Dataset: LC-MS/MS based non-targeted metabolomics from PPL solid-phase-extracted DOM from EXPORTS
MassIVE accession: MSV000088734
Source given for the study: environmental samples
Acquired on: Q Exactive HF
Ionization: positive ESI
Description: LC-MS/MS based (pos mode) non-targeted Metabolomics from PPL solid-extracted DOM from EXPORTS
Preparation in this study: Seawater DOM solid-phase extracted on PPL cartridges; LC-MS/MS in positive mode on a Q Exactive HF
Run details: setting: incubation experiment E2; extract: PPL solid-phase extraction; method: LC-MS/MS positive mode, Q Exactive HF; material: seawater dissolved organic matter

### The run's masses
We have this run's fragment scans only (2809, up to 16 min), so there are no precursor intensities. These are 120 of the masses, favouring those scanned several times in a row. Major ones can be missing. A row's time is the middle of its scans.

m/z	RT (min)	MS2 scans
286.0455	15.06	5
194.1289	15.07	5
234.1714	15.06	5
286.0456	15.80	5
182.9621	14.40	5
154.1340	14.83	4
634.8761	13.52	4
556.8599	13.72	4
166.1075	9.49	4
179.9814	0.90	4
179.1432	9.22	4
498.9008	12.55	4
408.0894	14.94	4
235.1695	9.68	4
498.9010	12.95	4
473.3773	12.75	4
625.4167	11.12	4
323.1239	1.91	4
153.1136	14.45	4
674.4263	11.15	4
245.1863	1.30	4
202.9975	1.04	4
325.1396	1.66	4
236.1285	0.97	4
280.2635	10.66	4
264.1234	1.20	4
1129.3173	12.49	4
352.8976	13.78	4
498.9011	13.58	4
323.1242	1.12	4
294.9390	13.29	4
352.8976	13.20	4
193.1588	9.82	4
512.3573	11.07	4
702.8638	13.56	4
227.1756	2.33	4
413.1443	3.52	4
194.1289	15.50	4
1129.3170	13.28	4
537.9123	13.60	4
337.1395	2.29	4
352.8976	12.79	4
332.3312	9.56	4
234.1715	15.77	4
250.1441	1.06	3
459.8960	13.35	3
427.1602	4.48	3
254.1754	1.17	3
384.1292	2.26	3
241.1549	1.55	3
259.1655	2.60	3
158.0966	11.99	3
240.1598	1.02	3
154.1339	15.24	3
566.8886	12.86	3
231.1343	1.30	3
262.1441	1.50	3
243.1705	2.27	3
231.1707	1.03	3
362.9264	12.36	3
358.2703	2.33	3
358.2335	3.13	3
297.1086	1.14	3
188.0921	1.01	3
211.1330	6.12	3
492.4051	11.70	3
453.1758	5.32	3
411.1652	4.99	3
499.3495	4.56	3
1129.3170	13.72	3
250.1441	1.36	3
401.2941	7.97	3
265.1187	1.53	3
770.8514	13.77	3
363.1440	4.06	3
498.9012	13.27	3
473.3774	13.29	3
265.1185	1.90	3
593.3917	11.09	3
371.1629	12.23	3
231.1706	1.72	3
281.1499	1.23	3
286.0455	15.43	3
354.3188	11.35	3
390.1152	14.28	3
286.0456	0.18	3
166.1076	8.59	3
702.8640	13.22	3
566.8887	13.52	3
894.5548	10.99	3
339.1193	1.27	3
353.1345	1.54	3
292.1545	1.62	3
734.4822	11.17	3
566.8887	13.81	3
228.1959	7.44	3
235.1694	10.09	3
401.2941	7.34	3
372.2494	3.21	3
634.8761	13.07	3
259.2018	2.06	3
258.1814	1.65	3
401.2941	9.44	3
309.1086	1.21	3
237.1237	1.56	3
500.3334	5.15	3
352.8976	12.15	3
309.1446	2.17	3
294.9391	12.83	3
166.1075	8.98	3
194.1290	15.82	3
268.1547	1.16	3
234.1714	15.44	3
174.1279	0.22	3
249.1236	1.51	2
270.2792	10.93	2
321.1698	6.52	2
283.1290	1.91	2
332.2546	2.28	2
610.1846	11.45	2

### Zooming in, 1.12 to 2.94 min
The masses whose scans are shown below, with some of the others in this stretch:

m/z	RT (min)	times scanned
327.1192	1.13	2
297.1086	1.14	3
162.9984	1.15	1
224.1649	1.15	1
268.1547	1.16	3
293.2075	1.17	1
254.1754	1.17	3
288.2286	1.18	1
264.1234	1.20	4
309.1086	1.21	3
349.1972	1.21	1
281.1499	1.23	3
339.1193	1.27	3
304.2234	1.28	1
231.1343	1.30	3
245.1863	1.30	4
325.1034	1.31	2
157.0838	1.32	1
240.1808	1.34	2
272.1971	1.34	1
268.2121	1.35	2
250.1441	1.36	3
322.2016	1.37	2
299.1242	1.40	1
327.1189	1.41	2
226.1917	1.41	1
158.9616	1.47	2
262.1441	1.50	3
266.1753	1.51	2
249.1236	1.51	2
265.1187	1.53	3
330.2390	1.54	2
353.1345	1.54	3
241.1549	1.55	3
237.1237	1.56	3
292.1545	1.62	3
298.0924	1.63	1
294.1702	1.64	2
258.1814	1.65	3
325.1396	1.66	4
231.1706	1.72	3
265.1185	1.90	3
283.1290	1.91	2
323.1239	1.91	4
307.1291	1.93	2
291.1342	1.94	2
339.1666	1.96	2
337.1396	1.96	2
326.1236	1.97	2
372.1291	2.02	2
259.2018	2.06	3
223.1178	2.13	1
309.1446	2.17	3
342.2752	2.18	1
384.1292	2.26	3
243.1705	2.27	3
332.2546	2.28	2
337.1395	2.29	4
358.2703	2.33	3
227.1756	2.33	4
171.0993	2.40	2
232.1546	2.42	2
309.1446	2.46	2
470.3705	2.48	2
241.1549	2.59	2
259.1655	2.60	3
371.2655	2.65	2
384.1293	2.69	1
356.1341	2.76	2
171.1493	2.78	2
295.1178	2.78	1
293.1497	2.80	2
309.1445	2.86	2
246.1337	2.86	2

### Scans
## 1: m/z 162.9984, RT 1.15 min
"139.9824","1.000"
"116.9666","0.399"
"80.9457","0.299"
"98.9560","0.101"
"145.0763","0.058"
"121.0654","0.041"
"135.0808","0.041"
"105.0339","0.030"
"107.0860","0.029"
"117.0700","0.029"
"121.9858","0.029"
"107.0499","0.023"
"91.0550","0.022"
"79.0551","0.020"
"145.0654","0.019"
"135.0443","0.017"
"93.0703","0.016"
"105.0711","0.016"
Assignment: Likely inorganic or metal-containing ion. (p = 0.80)

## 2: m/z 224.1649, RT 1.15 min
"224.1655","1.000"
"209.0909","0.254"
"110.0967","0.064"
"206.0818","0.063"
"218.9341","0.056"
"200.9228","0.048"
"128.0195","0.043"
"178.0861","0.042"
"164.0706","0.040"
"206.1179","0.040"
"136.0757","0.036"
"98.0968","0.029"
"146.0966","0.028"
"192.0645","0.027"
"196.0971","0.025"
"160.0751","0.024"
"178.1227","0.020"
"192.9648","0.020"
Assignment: Best ion formula, uncertain: C13H22NO2+. This scan alone may not settle the call.

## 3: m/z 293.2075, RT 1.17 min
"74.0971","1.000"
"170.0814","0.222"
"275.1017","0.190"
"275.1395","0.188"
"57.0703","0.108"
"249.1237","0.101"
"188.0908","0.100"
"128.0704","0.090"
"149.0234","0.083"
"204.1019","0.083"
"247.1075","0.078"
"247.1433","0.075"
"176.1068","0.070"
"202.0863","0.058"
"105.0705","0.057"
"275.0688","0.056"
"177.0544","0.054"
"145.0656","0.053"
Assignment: Best ion formula, uncertain: C13H29N2O5+. Another ion of the same compound would help confirm this. (p = 0.62).
Assigned peaks: 176.1068 C11H14NO+; 145.0656 C10H9O+; 128.0704 C6H10NO2+; 105.0705 C8H9+; 74.0971 C4H12N+; 57.0703 C4H9+

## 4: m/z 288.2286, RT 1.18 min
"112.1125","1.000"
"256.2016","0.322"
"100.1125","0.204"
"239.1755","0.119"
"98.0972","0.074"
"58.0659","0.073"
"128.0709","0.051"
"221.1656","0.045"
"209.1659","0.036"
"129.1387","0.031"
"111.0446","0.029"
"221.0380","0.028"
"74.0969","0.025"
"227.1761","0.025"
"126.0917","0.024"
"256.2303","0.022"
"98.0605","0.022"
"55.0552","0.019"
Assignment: Best ion formula, uncertain: C14H30N3O3+. (p = 0.58).
Assigned peaks: 239.1755 C13H23N2O2+; 221.1656 C13H21N2O+; 128.0709 C6H10NO2+; 112.1125 C7H14N+; 100.1125 C6H14N+; 98.0972 C6H12N+; 58.0659 C3H8N+

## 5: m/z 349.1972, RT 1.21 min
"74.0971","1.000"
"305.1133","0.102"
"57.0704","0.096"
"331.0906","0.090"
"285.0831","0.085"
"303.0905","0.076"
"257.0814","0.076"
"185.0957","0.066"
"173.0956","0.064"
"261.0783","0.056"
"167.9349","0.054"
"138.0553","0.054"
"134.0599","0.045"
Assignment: By mass alone: 138.0553 C7H8NO2+, 74.0971 C4H12N+, 57.0704 C4H9+. Candidate ion formulas, none certain: C15H29N2O7+, score 0.19.

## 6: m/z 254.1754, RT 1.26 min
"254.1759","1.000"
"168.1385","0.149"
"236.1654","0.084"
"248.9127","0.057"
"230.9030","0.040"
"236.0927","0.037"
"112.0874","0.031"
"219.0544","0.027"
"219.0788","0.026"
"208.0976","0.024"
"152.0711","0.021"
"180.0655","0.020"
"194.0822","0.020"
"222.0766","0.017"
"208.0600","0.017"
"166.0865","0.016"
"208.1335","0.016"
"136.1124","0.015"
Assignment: Best ion formula, uncertain: C14H24NO3+. Another ion of the same compound would help confirm this.

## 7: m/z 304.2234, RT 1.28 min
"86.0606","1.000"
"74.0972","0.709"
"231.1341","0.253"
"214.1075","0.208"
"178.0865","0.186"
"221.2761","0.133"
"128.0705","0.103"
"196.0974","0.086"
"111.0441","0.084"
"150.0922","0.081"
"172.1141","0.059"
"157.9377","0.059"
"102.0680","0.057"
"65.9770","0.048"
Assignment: By mass alone: 111.0441 C6H7O2+, 86.0606 C4H8NO+, 74.0972 C4H12N+. Candidate ion formulas, none certain: C14H30N3O4+, score 0.38.

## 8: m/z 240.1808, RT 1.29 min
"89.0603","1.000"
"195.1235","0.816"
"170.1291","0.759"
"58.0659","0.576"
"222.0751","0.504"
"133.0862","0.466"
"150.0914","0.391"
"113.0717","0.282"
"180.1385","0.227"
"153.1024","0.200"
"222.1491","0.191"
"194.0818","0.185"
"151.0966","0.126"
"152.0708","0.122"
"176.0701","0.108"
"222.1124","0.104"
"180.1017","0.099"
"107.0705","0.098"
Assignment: Best ion formula, uncertain: C10H26NO5+. The call may need more than this one scan.

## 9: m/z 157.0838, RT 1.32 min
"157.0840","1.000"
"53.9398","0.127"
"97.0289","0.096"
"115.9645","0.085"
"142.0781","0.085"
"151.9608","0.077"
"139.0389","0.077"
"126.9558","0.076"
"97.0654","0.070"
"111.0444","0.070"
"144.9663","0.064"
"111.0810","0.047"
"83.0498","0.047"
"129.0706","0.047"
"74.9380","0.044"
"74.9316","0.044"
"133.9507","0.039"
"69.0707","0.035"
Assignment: By mass alone: 111.0444 C6H7O2+, 97.0289 C5H5O2+, 83.0498 C5H7O+.

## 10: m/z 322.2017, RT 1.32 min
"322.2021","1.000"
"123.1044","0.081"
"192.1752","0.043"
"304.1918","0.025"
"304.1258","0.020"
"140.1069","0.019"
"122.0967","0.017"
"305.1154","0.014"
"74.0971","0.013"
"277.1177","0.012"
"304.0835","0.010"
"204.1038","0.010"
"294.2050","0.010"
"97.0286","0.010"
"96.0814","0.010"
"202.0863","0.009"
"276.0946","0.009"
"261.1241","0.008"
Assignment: Ion C18H28NO4+, likely [M+H]+ of C18H27NO4; structure open. (p = 0.74).
Assigned peaks: 322.2021 C18H28NO4+ precursor; 304.1918 C18H26NO3+ (H2O lost); 192.1752 C13H22N+; 140.1069 C8H14NO+; 122.0967 C8H12N+; 97.0286 C5H5O2+; 96.0814 C6H10N+; 74.0971 C4H12N+
Structure candidates for C18H27NO4 [M+H]+, most likely first: 3,6-Ditigloyloxytropane, CC=C(C)C(=O)OC1CC2CC(OC(=O)C(C)=CC)C(C1)N2C 0.09; CC(C)=CC(=O)OCC1CCN2CCC(OC(=O)C=C(C)C)C12 0.04; other 0.87

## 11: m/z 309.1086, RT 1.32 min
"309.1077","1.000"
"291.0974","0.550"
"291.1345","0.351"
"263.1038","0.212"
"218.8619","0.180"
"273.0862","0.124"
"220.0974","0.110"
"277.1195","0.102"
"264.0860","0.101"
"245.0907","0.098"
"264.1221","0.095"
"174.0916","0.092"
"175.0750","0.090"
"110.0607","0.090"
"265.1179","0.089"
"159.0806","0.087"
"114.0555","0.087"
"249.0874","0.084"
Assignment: Ion C14H17N2O6+, likely [M+H]+ of C14H16N2O6; structure open.

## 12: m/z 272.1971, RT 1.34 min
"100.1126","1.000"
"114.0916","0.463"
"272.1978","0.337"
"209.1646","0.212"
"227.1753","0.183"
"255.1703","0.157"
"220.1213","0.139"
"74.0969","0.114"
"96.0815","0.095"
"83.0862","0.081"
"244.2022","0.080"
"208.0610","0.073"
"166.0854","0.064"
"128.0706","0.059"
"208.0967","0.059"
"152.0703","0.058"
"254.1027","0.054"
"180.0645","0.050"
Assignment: Best ion formula, uncertain: C13H26N3O3+. (p = 0.68).
Assigned peaks: 272.1978 C13H26N3O3+ precursor; 255.1703 C13H23N2O3+ (NH3 lost); 244.2022 C12H26N3O2+ (CO lost); 227.1753 C12H23N2O2+ (CH3NO lost); 209.1646 C12H21N2O+ (CH5NO2 lost); 128.0706 C6H10NO2+; 114.0916 C6H12NO+; 100.1126 C6H14N+; 96.0815 C6H10N+; 83.0862 C6H11+; 74.0969 C4H12N+

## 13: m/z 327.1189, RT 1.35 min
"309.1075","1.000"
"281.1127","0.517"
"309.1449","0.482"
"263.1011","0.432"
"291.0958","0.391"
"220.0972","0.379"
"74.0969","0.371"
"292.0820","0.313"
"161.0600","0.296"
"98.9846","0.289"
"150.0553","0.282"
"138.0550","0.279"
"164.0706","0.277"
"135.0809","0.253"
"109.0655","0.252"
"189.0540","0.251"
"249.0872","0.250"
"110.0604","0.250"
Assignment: Best ion formula, uncertain: C14H19N2O7+. This scan alone may not settle the call. (p = 0.81).
Assigned peaks: 292.0820 C14H14NO6+ (H2O + NH3 lost); 249.0872 C12H13N2O4+ (C2H6O3 lost); 220.0972 C12H14NO3+; 164.0706 C9H10NO2+; 161.0600 C10H9O2+; 150.0553 C8H8NO2+; 138.0550 C7H8NO2+; 135.0809 C9H11O+; 110.0604 C6H8NO+; 109.0655 C7H9O+; 74.0969 C4H12N+
Structure candidates for C14H18N2O7 [M+H]+, most likely first: Humilixanthin, O=C(O)C1=CC(=CC=NC(CCCO)C(=O)O)CC(C(=O)O)N1 0.21; other 0.79

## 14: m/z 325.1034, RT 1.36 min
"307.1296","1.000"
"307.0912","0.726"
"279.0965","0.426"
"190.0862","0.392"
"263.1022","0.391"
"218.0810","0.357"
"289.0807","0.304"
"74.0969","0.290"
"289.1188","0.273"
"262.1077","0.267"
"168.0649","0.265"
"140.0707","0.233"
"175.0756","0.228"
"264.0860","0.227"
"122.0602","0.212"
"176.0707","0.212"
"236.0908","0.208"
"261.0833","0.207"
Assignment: Best ion formula, uncertain: C14H17N2O7+. This scan alone may not settle the call.

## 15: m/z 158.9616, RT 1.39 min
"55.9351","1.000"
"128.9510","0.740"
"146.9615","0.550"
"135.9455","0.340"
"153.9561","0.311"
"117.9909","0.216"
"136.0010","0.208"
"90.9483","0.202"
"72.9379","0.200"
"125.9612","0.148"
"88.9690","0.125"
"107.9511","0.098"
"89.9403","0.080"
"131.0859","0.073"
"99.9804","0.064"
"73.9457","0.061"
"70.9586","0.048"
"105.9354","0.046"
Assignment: Likely salt cluster ion. (p = 0.80)

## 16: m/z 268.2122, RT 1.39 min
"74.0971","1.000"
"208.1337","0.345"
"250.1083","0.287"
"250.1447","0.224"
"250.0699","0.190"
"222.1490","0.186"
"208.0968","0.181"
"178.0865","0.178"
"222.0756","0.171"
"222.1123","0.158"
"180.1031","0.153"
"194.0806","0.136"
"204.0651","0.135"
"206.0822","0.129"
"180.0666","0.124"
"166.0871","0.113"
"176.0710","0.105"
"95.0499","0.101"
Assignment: By mass alone: 74.0971 C4H12N+.

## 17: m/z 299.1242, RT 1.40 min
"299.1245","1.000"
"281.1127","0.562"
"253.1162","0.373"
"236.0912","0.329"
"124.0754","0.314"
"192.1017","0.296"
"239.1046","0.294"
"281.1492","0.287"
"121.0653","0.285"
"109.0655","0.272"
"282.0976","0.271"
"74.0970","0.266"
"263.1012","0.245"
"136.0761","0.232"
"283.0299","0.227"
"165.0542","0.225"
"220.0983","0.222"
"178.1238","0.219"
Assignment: Ion C13H19N2O6+, likely [M+H]+ of C13H18N2O6; structure open. (p = 0.72).
Assigned peaks: 299.1245 C13H19N2O6+ precursor; 282.0976 C13H16NO6+ (NH3 lost); 220.0983 C12H14NO3+ (CH5NO3 lost); 192.1017 C11H14NO2+; 178.1238 C11H16NO+; 165.0542 C9H9O3+; 136.0761 C8H10NO+; 124.0754 C7H10NO+; 121.0653 C8H9O+; 109.0655 C7H9O+; 74.0970 C4H12N+

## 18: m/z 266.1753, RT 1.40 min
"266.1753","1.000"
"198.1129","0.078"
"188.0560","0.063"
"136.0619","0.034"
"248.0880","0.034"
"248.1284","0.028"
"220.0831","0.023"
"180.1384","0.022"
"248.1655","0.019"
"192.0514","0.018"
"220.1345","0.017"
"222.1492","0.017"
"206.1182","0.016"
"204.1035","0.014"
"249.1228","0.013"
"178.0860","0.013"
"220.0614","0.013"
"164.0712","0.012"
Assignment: Best ion formula, uncertain: C15H24NO3+.

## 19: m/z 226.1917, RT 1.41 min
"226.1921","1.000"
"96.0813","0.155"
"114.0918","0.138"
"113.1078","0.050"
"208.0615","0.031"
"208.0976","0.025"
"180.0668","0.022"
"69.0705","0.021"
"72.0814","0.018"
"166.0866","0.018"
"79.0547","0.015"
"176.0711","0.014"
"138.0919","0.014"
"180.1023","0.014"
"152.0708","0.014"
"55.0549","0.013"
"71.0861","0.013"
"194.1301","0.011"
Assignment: Ion C12H24N3O+, likely [M+H]+ of C12H23N3O; structure open. (p = 0.72).
Assigned peaks: 226.1921 C12H24N3O+ precursor; 138.0919 C8H12NO+ (C4H12N2 lost); 114.0918 C6H12NO+; 113.1078 C6H13N2+; 96.0813 C6H10N+; 79.0547 C6H7+; 72.0814 C4H10N+; 71.0861 C5H11+; 69.0705 C5H9+; 55.0549 C4H7+

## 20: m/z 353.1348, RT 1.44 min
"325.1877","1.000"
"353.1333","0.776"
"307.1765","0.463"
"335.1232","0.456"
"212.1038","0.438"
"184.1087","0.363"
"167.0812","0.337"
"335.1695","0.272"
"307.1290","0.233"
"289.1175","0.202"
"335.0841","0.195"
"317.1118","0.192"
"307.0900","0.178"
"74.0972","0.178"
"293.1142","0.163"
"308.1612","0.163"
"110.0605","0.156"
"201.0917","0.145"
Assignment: Ion formula C16H21N2O7+; adduct and structure open. This scan alone may not settle the call.

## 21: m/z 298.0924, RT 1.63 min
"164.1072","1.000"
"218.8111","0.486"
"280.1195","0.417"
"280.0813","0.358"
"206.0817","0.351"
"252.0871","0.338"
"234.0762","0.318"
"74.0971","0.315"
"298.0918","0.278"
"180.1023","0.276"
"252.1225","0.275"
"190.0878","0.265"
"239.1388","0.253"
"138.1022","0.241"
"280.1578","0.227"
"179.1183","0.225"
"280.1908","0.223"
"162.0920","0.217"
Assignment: Best ion formula, uncertain: C13H16NO7+.

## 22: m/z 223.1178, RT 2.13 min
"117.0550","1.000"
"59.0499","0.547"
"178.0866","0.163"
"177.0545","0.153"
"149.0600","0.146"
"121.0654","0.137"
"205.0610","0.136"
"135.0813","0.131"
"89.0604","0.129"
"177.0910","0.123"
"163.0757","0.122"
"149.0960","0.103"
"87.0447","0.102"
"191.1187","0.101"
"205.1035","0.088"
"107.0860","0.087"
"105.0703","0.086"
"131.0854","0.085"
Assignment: By mass alone: 135.0813 C9H11O+, 117.0550 C5H9O3+, 89.0604 C4H9O2+, 87.0447 C4H7O2+.

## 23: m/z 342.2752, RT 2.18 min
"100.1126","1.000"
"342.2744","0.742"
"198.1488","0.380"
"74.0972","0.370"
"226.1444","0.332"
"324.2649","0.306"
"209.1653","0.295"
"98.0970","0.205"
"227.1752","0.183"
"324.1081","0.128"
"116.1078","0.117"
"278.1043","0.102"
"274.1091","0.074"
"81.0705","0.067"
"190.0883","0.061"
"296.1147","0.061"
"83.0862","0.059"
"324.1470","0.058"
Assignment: Ion C18H36N3O3+, likely [M+H]+ of C18H35N3O3; structure open. (p = 0.87). Class: Fatty Acyls.
Assigned peaks: 342.2744 C18H36N3O3+ precursor; 324.2649 C18H34N3O2+ (H2O lost); 227.1752 C12H23N2O2+; 226.1444 C12H20NO3+; 209.1653 C12H21N2O+; 198.1488 C11H20NO2+; 116.1078 C6H14NO+; 100.1126 C6H14N+; 98.0970 C6H12N+; 83.0862 C6H11+; 81.0705 C6H9+; 74.0972 C4H12N+

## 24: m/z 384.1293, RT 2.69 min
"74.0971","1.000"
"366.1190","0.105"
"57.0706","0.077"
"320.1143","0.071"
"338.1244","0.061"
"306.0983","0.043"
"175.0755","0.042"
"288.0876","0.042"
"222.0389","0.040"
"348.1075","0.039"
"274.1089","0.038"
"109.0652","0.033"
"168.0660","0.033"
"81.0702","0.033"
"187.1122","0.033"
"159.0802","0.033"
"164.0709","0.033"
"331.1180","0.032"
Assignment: Best ion formula, uncertain: C17H22NO9+. This scan alone may not settle the call. (p = 0.80).
Assigned peaks: 366.1190 C17H20NO8+ (H2O lost); 338.1244 C16H20NO7+ (CH2O2 lost); 320.1143 C16H18NO6+ (CH2O2 + H2O lost); 306.0983 C15H16NO6+ (C2H6O3 lost); 288.0876 C15H14NO5+; 175.0755 C11H11O2+; 74.0971 C4H12N+; 57.0706 C4H9+

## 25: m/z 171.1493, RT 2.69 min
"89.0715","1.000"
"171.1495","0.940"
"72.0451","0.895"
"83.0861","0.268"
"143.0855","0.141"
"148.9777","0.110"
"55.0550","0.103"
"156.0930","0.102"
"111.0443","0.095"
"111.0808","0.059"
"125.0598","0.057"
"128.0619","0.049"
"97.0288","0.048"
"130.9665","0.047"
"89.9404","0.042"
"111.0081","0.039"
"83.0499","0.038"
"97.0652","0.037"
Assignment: Ion C9H19N2O+, likely [M+H]+ of C9H18N2O; structure open. (p = 0.87).
Assigned peaks: 171.1495 C9H19N2O+ precursor; 111.0808 C7H11O+ (C2H8N2 lost); 89.0715 C3H9N2O+ (C6H10 lost); 83.0861 C6H11+ (C3H8N2O lost); 72.0451 C3H6NO+ (C6H13N lost); 55.0550 C4H7+
Structure candidates for C9H18N2O [M+H]+, most likely first: 3-Cyclohexyl-1,1-dimethylurea, CN(C)C(=O)NC1CCCCC1 0.23; other 0.77

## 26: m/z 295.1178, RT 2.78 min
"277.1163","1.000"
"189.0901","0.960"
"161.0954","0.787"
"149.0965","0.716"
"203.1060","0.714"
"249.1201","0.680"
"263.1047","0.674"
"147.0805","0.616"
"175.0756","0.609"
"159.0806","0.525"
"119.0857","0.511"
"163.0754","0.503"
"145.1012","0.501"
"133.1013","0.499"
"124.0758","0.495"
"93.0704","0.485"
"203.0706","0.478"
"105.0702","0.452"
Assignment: Ion formula C15H19O6+; adduct and structure open. (p = 0.97).
Assigned peaks: 203.0706 C12H11O3+ (C3H8O3 lost); 175.0756 C11H11O2+; 163.0754 C10H11O2+; 159.0806 C11H11O+; 149.0965 C10H13O+; 147.0805 C10H11O+; 145.1012 C11H13+; 133.1013 C10H13+; 119.0857 C9H11+; 105.0702 C8H9+; 93.0704 C7H9+
Structure candidates for C15H18O6 [M+H]+, most likely first: CC1=CC2OOC13C1OC(=O)C(C)C1C(O)CC3(C)C2=O 0.13; Merrilactone A, CC12OC3C4(C)C(=O)OCC4(C)C4(CC1O)OC(=O)CC324 0.05; other 0.82

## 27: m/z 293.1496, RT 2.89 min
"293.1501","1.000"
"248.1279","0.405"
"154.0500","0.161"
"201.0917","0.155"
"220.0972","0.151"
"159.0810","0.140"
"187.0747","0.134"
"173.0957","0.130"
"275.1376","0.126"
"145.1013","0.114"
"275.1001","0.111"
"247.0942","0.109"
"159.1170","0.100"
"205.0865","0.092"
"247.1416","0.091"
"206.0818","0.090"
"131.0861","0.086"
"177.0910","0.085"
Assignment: Ion formula C15H21N2O4+; adduct and structure open. This scan alone may not settle the call. (p = 0.96).
Assigned peaks: 293.1501 C15H21N2O4+ precursor; 220.0972 C12H14NO3+ (C3H7NO lost); 206.0818 C11H12NO3+ (C4H9NO lost); 205.0865 C12H13O3+ (C3H8N2O lost); 201.0917 C13H13O2+ (C2H8N2O2 lost); 177.0910 C11H13O2+; 173.0957 C12H13O+; 159.1170 C12H15+; 159.0810 C11H11O+; 154.0500 C7H8NO3+; 145.1013 C11H13+; 131.0861 C10H11+
Structure candidates for C15H20N2O4 [M+H]+, most likely first: Bripiodionen, CC(C)C1OC(=C2C(=O)C(CC(N)=O)N=C2O)C=CC1C 0.10; Epiderstatin, CC1CC(C)C(O)=NC1=CC(=O)CC1CC(=O)N=C(O)C1 0.09; other 0.81

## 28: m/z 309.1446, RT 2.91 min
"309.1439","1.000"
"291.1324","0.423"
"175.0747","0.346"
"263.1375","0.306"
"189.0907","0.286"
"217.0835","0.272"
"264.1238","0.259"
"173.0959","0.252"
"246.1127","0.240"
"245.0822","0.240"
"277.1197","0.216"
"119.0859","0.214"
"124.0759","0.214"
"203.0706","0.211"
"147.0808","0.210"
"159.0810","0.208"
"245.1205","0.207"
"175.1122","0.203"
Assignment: Best ion formula, uncertain: C15H21N2O5+. (p = 0.57).
Assigned peaks: 309.1439 C15H21N2O5+ precursor; 277.1197 C14H17N2O4+ (CH4O lost); 264.1238 C14H18NO4+ (CH3NO lost); 246.1127 C14H16NO3+ (CH5NO2 lost); 245.0822 C14H13O4+; 217.0835 C8H13N2O5+ (C7H8 lost); 203.0706 C12H11O3+; 189.0907 C12H13O2+; 175.1122 C12H15O+; 173.0959 C12H13O+; 159.0810 C11H11O+; 147.0808 C10H11O+; 124.0759 C7H10NO+; 119.0859 C9H11+

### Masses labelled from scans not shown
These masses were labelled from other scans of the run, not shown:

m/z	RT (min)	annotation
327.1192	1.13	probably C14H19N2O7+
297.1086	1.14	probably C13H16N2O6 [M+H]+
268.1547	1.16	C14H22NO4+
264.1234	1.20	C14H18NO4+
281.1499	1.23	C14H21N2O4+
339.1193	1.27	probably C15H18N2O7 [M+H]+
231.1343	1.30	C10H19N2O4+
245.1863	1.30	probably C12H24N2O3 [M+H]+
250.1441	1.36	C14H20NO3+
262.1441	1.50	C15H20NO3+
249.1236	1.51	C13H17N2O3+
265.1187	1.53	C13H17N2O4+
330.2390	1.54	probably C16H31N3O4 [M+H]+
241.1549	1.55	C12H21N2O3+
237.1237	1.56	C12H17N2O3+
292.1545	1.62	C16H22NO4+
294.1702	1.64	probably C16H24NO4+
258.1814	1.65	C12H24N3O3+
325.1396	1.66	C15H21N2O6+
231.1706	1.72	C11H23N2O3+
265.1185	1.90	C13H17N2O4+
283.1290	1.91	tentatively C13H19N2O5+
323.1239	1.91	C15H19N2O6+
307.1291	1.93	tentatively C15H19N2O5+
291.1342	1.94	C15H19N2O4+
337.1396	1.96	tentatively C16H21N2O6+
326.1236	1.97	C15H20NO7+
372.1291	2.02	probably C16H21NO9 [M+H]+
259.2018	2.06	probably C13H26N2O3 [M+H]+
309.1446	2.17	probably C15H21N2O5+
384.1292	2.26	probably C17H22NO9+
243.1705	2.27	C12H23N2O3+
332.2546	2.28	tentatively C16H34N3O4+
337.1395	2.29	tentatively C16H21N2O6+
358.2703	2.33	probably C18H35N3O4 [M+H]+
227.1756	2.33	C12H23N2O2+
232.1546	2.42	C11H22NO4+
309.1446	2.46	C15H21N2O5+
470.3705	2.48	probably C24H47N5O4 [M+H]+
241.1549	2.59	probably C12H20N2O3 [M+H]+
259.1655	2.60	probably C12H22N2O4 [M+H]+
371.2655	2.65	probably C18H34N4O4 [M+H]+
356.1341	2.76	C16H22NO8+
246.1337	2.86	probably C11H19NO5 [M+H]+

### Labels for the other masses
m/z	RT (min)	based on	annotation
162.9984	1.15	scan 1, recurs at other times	probably an inorganic or metal-containing ion (perhaps background, or a peak's tail)
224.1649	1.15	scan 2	tentatively C13H22NO2+
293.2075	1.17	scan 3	tentatively C13H29N2O5+
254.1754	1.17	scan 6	tentatively C14H24NO3+
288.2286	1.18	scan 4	tentatively C14H30N3O3+
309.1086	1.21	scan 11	probably C14H16N2O6 [M+H]+
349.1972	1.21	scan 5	unknown
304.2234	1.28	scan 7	unknown
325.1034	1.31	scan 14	tentatively C14H17N2O7+
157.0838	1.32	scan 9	unknown
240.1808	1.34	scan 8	tentatively C10H26NO5+, in a PEG-type series, so probably a contaminant
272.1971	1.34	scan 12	tentatively C13H26N3O3+
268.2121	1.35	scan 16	unknown
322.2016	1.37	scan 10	probably C18H27NO4 [M+H]+
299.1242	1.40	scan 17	probably C13H18N2O6 [M+H]+
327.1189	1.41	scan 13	tentatively C14H19N2O7+
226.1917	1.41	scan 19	probably C12H23N3O [M+H]+
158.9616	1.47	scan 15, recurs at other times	probably a salt cluster ion (perhaps background, or a peak's tail)
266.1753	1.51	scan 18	tentatively C15H24NO3+
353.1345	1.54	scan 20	probably C16H21N2O7+
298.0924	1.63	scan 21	tentatively C13H16NO7+
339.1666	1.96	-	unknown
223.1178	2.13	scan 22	unknown
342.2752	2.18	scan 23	probably C18H35N3O3 [M+H]+
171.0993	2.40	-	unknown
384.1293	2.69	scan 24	tentatively C17H22NO9+
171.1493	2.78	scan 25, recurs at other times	probably C9H18N2O [M+H]+ (perhaps background, or a peak's tail)
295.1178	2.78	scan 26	C15H19O6+
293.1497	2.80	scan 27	probably C15H21N2O4+
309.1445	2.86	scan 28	tentatively C15H21N2O5+